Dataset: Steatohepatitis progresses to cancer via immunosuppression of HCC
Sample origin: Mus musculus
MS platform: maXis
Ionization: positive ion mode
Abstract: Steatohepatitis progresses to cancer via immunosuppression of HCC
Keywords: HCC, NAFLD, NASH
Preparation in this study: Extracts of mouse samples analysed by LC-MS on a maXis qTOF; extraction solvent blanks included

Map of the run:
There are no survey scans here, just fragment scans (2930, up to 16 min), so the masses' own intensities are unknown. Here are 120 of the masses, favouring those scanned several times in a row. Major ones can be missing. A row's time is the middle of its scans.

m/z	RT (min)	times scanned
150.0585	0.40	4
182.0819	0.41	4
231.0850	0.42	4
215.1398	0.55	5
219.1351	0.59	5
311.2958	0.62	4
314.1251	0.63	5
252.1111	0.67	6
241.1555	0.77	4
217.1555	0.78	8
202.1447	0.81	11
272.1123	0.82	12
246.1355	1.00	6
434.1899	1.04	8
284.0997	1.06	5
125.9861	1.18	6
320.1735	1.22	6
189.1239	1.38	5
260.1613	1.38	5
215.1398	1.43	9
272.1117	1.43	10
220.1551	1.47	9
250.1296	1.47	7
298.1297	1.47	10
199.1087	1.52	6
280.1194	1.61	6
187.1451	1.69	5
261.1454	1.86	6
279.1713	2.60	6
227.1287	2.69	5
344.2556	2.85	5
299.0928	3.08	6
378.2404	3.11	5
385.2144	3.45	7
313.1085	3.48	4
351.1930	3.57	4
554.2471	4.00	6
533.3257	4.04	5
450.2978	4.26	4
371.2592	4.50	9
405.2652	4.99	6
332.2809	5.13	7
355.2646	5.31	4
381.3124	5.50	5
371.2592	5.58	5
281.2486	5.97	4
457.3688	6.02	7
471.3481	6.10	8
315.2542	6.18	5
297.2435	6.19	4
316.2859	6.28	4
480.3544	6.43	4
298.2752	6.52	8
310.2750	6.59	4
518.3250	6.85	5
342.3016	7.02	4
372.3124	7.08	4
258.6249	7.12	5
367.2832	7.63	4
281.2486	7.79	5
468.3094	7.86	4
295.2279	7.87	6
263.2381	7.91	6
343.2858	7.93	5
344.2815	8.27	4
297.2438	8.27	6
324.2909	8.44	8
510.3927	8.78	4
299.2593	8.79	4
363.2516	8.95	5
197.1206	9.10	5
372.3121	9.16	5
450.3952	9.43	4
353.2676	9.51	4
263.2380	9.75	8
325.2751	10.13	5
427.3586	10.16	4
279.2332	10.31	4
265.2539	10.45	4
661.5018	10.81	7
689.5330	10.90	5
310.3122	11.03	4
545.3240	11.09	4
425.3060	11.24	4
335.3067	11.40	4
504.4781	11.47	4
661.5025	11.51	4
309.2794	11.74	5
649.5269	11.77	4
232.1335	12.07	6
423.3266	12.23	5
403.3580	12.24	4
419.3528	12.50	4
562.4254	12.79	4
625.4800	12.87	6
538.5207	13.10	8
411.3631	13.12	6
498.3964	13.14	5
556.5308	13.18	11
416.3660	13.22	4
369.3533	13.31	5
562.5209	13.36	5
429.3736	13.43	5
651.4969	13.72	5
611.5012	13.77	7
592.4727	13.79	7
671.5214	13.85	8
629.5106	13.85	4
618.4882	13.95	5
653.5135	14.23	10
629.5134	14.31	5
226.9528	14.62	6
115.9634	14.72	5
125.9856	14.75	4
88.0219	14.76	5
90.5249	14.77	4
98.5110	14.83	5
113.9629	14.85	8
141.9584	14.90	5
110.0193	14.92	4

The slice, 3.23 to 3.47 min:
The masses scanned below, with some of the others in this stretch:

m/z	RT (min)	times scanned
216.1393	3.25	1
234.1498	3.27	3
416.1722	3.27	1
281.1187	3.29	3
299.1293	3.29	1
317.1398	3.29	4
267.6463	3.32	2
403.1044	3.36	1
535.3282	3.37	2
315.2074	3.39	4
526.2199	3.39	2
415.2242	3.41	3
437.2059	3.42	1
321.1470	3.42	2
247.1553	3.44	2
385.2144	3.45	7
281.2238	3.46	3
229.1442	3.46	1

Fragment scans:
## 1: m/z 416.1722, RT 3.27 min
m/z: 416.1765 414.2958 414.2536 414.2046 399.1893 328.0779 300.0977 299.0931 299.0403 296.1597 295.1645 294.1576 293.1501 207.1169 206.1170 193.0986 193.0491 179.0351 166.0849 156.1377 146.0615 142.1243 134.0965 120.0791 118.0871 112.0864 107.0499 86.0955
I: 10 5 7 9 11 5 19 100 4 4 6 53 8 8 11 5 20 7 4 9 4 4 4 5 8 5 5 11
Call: Tentative composition C22H26NO7+. Confidence 0.57.
Fragment ions:
- 86.0955 C5H12N+
- 107.0499 C7H7O+
- 118.0871 C5H12NO2+
- 156.1377 C9H18NO+
- 193.0491 C10H9O4+
- 206.1170 C12H16NO2+
- 207.1169 C16H15+
- 299.0931 C20H13NO2+•

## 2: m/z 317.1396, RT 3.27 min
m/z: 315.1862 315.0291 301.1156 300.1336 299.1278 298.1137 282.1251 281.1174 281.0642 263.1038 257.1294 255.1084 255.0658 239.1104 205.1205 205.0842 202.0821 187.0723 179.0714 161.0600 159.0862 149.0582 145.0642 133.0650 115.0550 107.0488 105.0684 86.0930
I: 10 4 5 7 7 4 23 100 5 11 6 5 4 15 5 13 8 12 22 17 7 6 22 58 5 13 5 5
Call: Tentative composition C18H21O5+. A better scan would help confirm this. Confidence 0.88.
Fragment ions:
- 107.0488 C7H7O+
- 115.0550 C9H7+
- 133.0650 C9H9O+
- 145.0642 C10H9O+
- 161.0600 C10H9O2+
- 255.0658 C15H11O4+
- 281.1174 C18H17O3+ (2 H2O lost)
- 282.1251 C18H18O3+•
- 299.1278 C18H19O4+ (H2O lost)

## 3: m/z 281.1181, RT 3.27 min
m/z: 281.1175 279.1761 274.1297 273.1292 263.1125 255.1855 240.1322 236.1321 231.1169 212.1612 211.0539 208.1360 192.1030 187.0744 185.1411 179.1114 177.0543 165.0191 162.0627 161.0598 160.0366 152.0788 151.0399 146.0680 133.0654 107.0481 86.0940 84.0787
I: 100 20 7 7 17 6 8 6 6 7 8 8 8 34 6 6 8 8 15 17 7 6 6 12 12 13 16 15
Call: Tentative composition C18H17O3+.

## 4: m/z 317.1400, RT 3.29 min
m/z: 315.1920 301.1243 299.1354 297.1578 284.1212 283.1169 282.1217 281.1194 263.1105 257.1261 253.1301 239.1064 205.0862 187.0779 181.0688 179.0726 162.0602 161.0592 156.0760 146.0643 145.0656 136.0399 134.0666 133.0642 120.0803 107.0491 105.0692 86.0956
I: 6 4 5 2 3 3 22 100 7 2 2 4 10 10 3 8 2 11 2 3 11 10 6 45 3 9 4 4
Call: Tentative composition C18H21O5+. A better scan would help confirm this.

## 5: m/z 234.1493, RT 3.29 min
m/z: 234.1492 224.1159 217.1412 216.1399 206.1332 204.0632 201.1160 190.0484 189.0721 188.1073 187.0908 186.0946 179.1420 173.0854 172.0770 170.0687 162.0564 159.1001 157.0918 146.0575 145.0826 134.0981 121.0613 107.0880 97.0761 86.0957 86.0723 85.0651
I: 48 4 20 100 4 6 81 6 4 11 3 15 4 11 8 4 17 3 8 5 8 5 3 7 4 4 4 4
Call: Composition C14H20NO2+; not identified further. A better scan would help confirm this.

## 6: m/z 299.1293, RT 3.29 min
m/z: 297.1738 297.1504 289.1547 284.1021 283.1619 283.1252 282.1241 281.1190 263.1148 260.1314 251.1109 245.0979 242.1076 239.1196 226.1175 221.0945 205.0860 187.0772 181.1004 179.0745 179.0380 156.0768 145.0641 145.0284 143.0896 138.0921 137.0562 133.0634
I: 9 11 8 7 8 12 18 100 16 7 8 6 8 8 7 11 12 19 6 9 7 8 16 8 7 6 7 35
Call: Composition C18H19O4+; not identified further.

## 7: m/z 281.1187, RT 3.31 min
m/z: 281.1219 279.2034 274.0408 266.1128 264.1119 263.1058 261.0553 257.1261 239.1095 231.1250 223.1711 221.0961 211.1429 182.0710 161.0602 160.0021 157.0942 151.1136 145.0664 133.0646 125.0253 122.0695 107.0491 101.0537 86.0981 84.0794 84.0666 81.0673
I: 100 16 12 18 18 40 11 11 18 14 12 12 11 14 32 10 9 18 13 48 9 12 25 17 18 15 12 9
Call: Precursor loses H2O to 263.1058, C2H4O2 to 221.0961, C6H12O6 to 101.0537. No formula scored well. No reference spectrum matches.

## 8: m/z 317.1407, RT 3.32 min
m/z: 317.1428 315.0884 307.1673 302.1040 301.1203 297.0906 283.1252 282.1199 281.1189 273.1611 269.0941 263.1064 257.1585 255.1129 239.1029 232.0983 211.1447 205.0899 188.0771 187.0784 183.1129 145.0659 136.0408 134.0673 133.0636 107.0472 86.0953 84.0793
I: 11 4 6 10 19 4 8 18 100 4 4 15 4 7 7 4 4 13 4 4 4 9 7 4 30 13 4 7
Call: Tentative composition C18H21O5+. A better scan would help confirm this.

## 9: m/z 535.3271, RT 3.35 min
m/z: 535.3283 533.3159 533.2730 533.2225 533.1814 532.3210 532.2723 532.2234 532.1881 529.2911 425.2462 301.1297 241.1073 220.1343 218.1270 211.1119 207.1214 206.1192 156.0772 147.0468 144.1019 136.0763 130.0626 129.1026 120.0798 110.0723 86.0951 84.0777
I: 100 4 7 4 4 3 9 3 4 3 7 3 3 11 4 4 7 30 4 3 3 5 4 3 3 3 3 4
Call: Fragments with one fitting formula: 144.1019 C7H14NO2+, 136.0763 C8H10NO+, 129.1026 C6H13N2O+, 120.0798 C8H10N+. No formula scored well. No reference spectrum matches.

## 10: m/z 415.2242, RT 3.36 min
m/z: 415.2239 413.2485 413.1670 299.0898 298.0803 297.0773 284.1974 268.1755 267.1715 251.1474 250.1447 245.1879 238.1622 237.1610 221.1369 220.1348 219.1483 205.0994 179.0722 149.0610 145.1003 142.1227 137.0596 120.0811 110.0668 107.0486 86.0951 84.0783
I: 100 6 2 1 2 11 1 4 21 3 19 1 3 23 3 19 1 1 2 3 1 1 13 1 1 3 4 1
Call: Composition C23H31N2O5+; not identified further. A better scan would help confirm this.

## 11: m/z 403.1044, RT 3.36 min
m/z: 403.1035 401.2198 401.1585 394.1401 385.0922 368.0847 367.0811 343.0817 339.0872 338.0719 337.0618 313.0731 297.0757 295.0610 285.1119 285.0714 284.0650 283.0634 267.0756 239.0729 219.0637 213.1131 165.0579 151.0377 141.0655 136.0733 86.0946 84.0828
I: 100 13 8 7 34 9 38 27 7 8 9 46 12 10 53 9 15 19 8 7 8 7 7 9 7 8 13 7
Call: Precursor loses H2O to 385.0922, 2 H2O to 367.0811, C2H4O2 to 343.0817, CH2O2 + H2O to 339.0872. Fragments with one fitting formula: 141.0655 C6H9N2O2+. Candidate ion formulas, none certain: C21H15N4O5+ 0.24. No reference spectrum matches.

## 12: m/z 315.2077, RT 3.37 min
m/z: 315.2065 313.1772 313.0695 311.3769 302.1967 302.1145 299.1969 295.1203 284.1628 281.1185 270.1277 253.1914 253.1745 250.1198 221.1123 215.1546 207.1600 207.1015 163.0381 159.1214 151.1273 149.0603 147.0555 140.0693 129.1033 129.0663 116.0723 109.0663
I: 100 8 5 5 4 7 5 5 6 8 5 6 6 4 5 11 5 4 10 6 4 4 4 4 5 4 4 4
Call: Tentative composition C19H27N2O2+.

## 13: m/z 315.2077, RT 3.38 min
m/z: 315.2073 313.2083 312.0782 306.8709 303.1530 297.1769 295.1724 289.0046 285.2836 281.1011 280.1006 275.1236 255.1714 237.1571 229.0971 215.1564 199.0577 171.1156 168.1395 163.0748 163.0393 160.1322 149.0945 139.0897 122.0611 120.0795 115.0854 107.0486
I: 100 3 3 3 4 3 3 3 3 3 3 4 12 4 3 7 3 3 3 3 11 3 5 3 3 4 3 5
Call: No formula scored well. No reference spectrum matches.

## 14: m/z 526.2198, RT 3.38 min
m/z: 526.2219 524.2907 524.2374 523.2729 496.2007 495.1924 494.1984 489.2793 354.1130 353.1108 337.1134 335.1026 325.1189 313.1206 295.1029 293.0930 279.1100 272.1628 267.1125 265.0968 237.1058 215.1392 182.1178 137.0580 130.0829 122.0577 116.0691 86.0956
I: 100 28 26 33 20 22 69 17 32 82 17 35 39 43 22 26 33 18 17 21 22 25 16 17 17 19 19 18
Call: Fragments with one fitting formula: 86.0956 C5H12N+. No formula scored well. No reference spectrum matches.

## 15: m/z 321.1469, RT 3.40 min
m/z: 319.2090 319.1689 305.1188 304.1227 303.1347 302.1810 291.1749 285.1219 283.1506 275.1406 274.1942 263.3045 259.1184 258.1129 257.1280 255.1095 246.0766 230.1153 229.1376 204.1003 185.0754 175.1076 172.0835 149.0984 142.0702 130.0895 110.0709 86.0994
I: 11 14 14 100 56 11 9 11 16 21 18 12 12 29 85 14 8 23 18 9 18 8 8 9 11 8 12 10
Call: Tentative composition C16H21N2O5+. A better scan would help confirm this.

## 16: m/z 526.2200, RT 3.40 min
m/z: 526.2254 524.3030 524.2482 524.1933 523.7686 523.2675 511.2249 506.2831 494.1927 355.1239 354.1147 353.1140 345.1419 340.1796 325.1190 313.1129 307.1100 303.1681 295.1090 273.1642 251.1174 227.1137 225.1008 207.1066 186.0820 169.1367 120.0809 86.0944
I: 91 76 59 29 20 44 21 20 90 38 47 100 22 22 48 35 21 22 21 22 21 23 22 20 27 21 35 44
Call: Precursor loses CH4O to 494.1927. Fragments with one fitting formula: 120.0809 C8H10N+. No formula scored well. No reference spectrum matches.

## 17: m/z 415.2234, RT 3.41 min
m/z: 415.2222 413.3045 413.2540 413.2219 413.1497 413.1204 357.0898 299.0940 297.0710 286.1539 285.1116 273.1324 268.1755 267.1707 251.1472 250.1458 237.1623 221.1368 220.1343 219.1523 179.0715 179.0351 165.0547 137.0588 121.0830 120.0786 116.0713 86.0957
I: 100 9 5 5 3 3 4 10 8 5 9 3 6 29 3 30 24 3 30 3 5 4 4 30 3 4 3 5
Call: Ion C23H31N2O5+, likely [M+H]+ of C23H30N2O5; structure open. Confidence 0.91. Likely class: Phenols. A better scan would help confirm this.
Structure candidates for C23H30N2O5 [M+H]+, most likely first:
- COc1cc(CCC(=O)NCCCCNC(=O)CCc2ccc(O)cc2)ccc1O (in silico) 0.18
- other 0.82
Fragment ions:
- 86.0957 C5H12N+
- 116.0713 C5H10NO2+
- 137.0588 C8H9O2+
- 165.0547 C9H9O3+
- 220.1343 C13H18NO2+
- 237.1623 C18H21+
- 250.1458 C17H18N2+•
- 267.1707 C14H23N2O3+
- 285.1116 C17H17O4+
- 415.2222 precursor

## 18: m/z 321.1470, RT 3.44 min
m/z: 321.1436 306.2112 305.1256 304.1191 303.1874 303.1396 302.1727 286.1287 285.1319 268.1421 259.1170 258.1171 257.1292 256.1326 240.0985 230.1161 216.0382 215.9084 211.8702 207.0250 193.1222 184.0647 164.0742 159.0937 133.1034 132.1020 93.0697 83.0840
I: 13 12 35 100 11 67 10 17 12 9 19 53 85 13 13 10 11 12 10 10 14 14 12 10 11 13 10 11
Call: Tentative composition C16H21N2O5+. A better scan would help confirm this.

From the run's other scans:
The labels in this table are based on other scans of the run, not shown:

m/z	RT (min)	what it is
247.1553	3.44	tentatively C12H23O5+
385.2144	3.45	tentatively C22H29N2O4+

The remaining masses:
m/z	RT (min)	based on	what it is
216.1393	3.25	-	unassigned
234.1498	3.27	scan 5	probably C14H20NO2+
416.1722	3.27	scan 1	tentatively C22H26NO7+
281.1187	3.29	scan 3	tentatively C18H17O3+
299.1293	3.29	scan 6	probably C18H19O4+
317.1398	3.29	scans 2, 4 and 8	tentatively C18H21O5+
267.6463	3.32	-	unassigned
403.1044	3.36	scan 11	unassigned
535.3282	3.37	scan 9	unassigned
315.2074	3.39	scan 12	tentatively C19H27N2O2+
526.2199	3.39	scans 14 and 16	unassigned
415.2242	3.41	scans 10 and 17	probably C23H30N2O5 [M+H]+
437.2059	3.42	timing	probably [M+Na]+ of the molecule that gives 415.2242 (C23H30N2O5)
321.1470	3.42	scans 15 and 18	tentatively C16H21N2O5+
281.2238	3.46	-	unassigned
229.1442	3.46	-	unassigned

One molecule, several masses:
- At 3.41 min, 2 masses probably come from one molecule, C23H30N2O5: 415.2242 [M+H]+ and 437.2059 [M+Na]+.